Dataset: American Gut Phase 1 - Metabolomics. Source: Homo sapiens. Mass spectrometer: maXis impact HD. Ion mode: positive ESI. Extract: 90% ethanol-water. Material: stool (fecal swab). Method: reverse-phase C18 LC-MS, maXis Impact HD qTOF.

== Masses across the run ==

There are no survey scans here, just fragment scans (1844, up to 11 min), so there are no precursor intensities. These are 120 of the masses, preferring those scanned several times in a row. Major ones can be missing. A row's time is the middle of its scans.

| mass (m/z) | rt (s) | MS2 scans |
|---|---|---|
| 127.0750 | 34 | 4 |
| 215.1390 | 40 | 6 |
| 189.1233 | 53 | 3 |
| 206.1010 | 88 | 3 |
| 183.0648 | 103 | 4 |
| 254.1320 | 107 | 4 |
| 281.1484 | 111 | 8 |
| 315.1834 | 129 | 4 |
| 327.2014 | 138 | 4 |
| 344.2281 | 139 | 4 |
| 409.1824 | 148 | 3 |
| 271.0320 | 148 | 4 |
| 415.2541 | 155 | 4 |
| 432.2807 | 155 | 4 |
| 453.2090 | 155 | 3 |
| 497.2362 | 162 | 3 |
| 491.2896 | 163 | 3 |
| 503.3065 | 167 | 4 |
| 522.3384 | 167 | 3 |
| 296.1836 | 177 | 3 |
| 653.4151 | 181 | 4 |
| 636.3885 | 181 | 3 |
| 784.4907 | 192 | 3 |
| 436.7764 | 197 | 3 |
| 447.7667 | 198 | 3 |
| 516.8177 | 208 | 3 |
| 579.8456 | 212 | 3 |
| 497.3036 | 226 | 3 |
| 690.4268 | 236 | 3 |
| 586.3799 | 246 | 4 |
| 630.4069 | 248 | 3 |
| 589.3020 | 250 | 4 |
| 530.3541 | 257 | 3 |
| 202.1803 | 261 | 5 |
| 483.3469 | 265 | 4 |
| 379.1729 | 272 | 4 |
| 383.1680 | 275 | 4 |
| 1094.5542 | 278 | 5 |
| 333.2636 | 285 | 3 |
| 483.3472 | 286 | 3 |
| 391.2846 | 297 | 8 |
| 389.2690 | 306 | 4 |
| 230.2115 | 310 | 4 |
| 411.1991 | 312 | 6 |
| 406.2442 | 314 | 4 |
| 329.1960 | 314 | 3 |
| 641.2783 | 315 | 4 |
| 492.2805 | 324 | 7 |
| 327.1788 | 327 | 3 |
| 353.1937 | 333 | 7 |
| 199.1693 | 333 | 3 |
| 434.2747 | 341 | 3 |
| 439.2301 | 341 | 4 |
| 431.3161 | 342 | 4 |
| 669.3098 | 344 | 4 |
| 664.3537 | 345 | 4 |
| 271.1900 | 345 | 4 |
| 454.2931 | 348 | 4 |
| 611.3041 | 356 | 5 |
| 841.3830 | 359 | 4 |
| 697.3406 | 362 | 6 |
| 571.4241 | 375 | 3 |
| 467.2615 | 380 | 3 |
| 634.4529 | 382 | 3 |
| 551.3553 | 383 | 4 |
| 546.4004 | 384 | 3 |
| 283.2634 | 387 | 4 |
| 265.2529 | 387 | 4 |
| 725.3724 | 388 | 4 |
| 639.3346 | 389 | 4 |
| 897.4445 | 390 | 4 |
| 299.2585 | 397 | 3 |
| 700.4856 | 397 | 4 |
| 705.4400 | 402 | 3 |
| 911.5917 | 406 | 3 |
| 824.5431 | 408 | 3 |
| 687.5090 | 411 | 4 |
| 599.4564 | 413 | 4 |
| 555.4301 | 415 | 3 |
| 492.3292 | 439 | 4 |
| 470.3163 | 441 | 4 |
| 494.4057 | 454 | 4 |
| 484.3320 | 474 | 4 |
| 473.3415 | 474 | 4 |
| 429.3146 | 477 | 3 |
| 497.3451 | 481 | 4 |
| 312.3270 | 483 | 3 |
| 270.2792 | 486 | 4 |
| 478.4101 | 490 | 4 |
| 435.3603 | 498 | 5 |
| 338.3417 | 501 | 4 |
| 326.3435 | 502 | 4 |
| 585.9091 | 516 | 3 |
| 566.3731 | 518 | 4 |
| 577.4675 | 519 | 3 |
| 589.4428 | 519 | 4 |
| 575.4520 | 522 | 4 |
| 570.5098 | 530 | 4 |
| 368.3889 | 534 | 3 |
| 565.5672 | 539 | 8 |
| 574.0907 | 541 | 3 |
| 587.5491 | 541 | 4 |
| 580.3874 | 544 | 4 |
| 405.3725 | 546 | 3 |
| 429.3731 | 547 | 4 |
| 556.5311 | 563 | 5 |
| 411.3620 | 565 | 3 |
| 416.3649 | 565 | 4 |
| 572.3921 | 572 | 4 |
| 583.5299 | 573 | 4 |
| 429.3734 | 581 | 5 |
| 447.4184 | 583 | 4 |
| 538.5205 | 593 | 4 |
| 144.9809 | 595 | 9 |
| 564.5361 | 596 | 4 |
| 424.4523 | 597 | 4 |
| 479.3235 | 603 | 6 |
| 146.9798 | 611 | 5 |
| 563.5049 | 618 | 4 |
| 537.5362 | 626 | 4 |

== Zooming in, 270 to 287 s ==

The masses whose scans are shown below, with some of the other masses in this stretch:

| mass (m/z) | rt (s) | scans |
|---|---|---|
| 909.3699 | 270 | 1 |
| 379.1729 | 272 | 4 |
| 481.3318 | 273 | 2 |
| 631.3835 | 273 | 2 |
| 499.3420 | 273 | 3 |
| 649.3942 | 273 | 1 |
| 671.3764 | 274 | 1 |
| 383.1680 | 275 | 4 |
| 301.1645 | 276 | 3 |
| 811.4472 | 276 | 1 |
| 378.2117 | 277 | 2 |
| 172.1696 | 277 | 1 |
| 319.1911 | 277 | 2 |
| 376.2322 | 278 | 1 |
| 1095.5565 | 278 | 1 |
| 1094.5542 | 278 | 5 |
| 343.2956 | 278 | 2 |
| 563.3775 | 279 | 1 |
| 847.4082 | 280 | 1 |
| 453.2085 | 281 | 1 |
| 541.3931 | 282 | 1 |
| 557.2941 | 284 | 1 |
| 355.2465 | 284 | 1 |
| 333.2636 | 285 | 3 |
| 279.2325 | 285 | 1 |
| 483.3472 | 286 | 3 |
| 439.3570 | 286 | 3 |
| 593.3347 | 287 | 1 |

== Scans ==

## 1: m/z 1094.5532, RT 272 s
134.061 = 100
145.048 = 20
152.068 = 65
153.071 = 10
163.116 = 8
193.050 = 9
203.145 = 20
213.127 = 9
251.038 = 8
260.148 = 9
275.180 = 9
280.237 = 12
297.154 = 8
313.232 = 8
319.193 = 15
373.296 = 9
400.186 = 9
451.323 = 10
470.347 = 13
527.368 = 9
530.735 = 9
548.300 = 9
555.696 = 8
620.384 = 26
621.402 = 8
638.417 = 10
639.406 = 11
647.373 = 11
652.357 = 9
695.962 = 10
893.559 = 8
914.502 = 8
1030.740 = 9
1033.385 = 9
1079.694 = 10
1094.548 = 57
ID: C55H84NO21+; most likely C55H83NO21 as [M+H]+. No structure assigned.

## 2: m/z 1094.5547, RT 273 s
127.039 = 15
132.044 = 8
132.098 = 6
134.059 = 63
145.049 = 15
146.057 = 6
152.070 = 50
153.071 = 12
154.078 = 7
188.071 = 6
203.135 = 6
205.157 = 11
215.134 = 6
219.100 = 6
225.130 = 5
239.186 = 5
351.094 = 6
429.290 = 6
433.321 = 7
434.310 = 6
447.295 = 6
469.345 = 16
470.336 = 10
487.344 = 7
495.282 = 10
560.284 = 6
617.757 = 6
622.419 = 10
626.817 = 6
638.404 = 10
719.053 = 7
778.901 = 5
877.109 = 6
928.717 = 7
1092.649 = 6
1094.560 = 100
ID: By mass alone: 127.039 C6H7O3+. No confident formula. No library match.

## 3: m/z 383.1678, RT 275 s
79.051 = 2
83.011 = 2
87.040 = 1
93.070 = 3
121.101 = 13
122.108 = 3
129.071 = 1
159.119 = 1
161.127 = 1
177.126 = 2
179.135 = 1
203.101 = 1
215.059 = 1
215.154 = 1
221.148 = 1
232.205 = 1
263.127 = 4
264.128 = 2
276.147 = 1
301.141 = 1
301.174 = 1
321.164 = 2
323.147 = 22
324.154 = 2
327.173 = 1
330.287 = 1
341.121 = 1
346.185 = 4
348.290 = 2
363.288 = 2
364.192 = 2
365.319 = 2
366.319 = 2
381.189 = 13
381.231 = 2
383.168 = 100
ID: Best ion formula, uncertain: C17H28NaO8+. A better scan would help confirm this.
Peaks: 93.070 C7H9+; 121.101 C9H13+; 177.126 C12H17O+; 263.127 C15H19O4+; 341.121 C14H22NaO8+ (C3H6 lost); 383.168 precursor

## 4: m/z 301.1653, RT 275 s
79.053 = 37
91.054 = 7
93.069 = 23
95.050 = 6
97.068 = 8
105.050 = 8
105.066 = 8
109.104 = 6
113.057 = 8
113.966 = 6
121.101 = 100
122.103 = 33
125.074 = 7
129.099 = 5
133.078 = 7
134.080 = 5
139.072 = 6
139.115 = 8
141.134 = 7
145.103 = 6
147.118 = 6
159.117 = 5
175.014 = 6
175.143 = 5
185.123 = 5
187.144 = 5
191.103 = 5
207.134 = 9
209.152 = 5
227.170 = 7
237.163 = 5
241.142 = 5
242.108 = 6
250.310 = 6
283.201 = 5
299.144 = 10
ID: Ion formula C15H25O6+; adduct and structure open.
Peaks: 79.053 C6H7+; 91.054 C7H7+; 93.069 C7H9+; 121.101 C9H13+; 159.117 C12H15+; 209.152 C13H21O2+ (C2H4O4 lost); 241.142 C13H21O4+ (C2H4O2 lost)

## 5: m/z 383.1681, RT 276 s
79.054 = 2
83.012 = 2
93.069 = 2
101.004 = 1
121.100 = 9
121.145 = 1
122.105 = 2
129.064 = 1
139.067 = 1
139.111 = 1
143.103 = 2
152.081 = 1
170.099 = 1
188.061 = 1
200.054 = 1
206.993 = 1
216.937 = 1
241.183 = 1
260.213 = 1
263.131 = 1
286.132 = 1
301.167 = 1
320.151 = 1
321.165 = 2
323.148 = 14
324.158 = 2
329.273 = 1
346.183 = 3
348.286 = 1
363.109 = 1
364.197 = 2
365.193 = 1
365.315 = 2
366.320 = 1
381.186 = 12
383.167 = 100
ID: Best ion formula, uncertain: C17H28NaO8+. A better scan would help confirm this.

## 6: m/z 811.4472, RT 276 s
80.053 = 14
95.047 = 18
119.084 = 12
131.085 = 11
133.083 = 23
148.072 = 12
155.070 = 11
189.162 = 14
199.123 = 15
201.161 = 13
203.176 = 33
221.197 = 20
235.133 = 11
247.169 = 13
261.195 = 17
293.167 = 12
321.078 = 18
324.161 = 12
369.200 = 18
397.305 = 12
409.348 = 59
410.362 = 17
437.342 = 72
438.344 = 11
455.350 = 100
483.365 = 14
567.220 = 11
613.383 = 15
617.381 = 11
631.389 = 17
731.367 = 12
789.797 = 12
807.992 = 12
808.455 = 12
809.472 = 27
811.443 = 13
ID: Best ion formula, uncertain: C42H67O15+. A better scan would help confirm this.

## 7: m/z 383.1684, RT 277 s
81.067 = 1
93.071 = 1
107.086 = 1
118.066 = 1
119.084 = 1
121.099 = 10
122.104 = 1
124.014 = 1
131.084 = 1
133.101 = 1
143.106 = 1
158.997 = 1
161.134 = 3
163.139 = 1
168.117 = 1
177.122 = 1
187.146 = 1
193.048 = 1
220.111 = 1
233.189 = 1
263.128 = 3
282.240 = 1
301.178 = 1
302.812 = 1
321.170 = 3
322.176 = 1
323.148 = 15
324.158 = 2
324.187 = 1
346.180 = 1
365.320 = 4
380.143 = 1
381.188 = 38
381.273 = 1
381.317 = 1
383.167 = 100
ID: C17H28NaO8+; most likely C17H28O8 as [M+Na]+. No structure assigned.

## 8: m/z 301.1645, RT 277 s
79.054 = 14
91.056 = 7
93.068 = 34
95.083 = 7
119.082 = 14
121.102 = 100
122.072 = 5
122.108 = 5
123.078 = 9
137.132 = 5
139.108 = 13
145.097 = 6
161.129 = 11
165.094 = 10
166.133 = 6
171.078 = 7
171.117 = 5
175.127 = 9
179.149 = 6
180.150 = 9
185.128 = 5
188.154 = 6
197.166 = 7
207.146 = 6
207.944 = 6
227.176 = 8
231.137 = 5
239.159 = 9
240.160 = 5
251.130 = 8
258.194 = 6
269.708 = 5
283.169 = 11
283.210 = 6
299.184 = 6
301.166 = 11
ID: Ion formula C15H25O6+; adduct and structure open.
Peaks: 79.054 C6H7+; 121.102 C9H13+; 137.132 C10H17+; 171.117 C13H15+; 301.166 precursor

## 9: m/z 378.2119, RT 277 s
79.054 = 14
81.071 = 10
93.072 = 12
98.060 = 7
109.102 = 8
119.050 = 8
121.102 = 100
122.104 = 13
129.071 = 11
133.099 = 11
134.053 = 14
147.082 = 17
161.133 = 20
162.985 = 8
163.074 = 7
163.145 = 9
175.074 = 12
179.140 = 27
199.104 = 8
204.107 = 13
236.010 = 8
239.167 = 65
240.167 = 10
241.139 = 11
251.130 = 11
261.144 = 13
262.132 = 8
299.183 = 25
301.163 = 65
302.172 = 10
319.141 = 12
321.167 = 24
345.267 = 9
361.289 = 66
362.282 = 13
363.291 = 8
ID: Elutes with scan 7, and together they fit one molecule, C17H28O8, as [M+Na]+ there and [M+NH4]+ here. That would make the ion C17H32NO8+.

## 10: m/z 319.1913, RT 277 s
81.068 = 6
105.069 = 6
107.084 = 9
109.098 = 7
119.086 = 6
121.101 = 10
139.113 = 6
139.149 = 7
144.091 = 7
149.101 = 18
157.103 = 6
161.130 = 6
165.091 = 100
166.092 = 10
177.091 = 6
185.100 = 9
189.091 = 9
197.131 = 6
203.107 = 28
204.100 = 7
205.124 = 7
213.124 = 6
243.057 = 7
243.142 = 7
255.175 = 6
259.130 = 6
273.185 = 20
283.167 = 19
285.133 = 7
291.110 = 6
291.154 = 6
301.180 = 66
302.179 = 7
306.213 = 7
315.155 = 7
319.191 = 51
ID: Ion formula C19H27O4+; adduct and structure open.
Peaks: 105.069 C8H9+; 119.086 C9H11+; 121.101 C9H13+; 139.149 C10H19+; 165.091 C10H13O2+; 177.091 C11H13O2+; 189.091 C12H13O2+; 197.131 C15H17+; 203.107 C13H15O2+; 255.175 C18H23O+ (CH2O2 + H2O lost); 273.185 C18H25O2+ (CH2O2 lost); 283.167 C19H23O2+ (2 H2O lost); 301.180 C19H25O3+ (H2O lost); 319.191 precursor

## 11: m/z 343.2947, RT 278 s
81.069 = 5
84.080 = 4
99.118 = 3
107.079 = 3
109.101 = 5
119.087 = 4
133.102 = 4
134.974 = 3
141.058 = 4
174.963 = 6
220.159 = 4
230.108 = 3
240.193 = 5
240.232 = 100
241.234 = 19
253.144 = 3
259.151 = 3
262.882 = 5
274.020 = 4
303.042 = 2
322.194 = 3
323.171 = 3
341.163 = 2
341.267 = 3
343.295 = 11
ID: Ion formula C19H39N2O3+; adduct and structure open.
Peaks: 109.101 C8H13+; 240.232 C15H30NO+; 343.295 precursor

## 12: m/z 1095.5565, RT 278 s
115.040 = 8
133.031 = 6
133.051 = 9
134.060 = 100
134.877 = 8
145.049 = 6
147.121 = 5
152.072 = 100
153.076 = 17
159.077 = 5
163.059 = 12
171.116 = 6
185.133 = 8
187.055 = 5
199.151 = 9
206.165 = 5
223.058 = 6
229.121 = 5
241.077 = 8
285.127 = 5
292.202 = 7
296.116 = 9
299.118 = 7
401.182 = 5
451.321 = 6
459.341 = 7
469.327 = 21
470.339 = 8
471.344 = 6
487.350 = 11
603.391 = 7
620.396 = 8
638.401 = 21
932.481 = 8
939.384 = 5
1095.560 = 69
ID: Best ion formula, uncertain: C55H84NO21+. What was isolated is the M+1 isotope of that ion.

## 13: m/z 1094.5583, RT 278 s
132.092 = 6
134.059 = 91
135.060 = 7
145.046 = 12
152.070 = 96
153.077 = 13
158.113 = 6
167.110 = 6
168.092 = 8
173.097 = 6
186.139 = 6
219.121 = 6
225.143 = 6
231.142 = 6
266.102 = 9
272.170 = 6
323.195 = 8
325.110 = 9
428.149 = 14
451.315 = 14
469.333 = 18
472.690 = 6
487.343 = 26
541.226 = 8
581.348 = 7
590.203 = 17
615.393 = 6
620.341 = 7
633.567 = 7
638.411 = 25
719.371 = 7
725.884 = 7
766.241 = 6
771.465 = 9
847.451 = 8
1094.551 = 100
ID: Best ion formula, uncertain: C55H84NO21+.
Peaks: 134.059 C8H8NO+; 152.070 C8H10NO2+; 173.097 C12H13O+; 266.102 C13H16NO5+; 428.149 C26H22NO5+; 615.393 C29H59O13+; 620.341 C33H50NO10+; 638.411 C31H60NO12+; 766.241 C31H44NO21+; 771.465 C44H67O11+; 1094.551 precursor
Chance of each structure for C55H83NO21 [M+H]+: avenacin A-1, CNc1ccccc1C(=O)OC1CC2(C)C(O)CC3(C)C4(C)CCC5C(C)(CO)C(OC6OCC(OC7OC(CO)C(O)C(O)C7O)C(O)C6OC6OC(CO)C(O)C(O)C6O)CCC5(C)C4CC4OC43C2CC1(C)C=O, p=45%; something else, p=55%

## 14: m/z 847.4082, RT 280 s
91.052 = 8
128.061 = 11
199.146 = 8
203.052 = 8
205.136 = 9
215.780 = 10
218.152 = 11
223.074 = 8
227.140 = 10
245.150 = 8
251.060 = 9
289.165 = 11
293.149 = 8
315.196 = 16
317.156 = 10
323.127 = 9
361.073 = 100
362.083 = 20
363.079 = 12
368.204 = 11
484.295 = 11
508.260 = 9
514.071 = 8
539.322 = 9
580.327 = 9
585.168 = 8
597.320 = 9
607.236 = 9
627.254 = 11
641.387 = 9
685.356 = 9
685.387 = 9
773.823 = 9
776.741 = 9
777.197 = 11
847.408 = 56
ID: Ion formula C42H64NaO16+; adduct and structure open.
Peaks: 203.052 C6H12NaO6+; 223.074 C15H11O2+; 227.140 C14H20NaO+; 245.150 C14H22NaO2+; 289.165 C14H25O6+; 293.149 C18H22NaO2+; 315.196 C20H27O3+; 317.156 C13H26NaO7+; 323.127 C20H19O4+; 361.073 C12H18NaO11+; 484.295 C31H41NaO3+•; 539.322 C29H47O9+; 685.356 C36H54NaO11+; 685.387 C37H58NaO10+; 847.408 precursor

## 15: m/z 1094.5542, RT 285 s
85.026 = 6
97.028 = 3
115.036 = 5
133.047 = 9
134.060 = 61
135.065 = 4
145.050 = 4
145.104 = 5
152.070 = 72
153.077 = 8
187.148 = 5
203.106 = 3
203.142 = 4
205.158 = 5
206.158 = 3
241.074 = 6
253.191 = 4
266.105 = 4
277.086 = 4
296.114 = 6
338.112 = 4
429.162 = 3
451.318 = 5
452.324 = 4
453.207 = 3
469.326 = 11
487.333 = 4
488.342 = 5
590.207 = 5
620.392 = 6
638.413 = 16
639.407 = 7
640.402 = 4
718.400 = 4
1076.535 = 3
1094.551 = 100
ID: Tentatively avenacin A-1, CNc1ccccc1C(=O)OC1CC2(C)C(O)CC3(C)C4(C)CCC5C(C)(CO)C(OC6OCC(OC7OC(CO)C(O)C(O)C7O)C(O)C6OC6OC(CO)C(O)C(O)C6O)CCC5(C)C4CC4OC43C2CC1(C)C=O or a related isomer (C55H83NO21, [M+H]+). Class: Prenol lipids.
Peaks: 97.028 C5H5O2+; 134.060 C8H8NO+; 145.050 C6H9O4+; 152.070 C8H10NO2+; 187.148 C14H19+; 203.106 C13H15O2+; 203.142 C14H19O+; 205.158 C14H21O+; 277.086 C18H13O3+; 296.114 C14H18NO6+; 451.318 C30H43O3+; 452.324 C22H46NO8+; 453.207 C30H29O4+; 487.333 C37H43+; 620.392 C38H54NO6+; 638.413 C31H60NO12+; 639.407 C35H59O10+; 718.400 C35H60NO14+; 1076.535 C55H82NO20+ (H2O lost); 1094.551 precursor

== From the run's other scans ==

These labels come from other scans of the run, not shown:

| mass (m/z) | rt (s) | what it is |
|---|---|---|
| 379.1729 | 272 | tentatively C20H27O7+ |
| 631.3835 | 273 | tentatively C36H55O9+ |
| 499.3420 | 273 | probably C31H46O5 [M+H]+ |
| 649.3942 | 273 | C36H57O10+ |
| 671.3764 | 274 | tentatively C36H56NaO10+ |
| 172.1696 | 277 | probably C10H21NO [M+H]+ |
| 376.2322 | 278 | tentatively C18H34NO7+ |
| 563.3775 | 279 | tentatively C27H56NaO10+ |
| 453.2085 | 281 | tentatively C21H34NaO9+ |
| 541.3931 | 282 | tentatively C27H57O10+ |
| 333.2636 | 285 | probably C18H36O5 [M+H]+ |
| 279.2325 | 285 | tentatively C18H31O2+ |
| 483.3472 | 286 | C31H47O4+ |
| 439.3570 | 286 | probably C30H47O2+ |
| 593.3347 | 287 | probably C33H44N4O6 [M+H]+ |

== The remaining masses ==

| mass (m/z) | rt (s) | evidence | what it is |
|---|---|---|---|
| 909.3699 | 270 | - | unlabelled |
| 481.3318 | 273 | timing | probably [M+H-H2O]+ of the molecule that gives 499.3420 (C31H46O5) |
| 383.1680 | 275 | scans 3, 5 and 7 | probably C17H28O8 [M+Na]+ |
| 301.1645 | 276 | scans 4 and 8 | C15H25O6+ |
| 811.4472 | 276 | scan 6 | tentatively C42H67O15+ |
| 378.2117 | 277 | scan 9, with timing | probably [M+NH4]+ of the molecule that gives 383.1680 (C17H28O8) |
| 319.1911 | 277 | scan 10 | C19H27O4+ |
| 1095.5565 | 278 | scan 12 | perhaps an isotope peak of C55H84NO21+ |
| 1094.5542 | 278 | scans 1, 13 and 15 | tentatively avenacin A-1 or an isomer, C55H83NO21 [M+H]+ |
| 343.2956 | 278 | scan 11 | C19H39N2O3+ |
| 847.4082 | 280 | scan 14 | C42H64NaO16+ |
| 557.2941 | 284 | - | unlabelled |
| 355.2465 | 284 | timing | probably [M+Na]+ of the molecule that gives 333.2636 (C18H36O5) |

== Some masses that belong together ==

- At 273 s, 2 masses probably come from one molecule, C31H46O5: 499.3420 [M+H]+ and 481.3318 [M+H-H2O]+.
- At 275 s, 2 masses probably come from one molecule, C17H28O8: 383.1680 [M+Na]+ and 378.2117 [M+NH4]+.
- At 285 s, 2 masses probably come from one molecule, C18H36O5: 333.2636 [M+H]+ and 355.2465 [M+Na]+.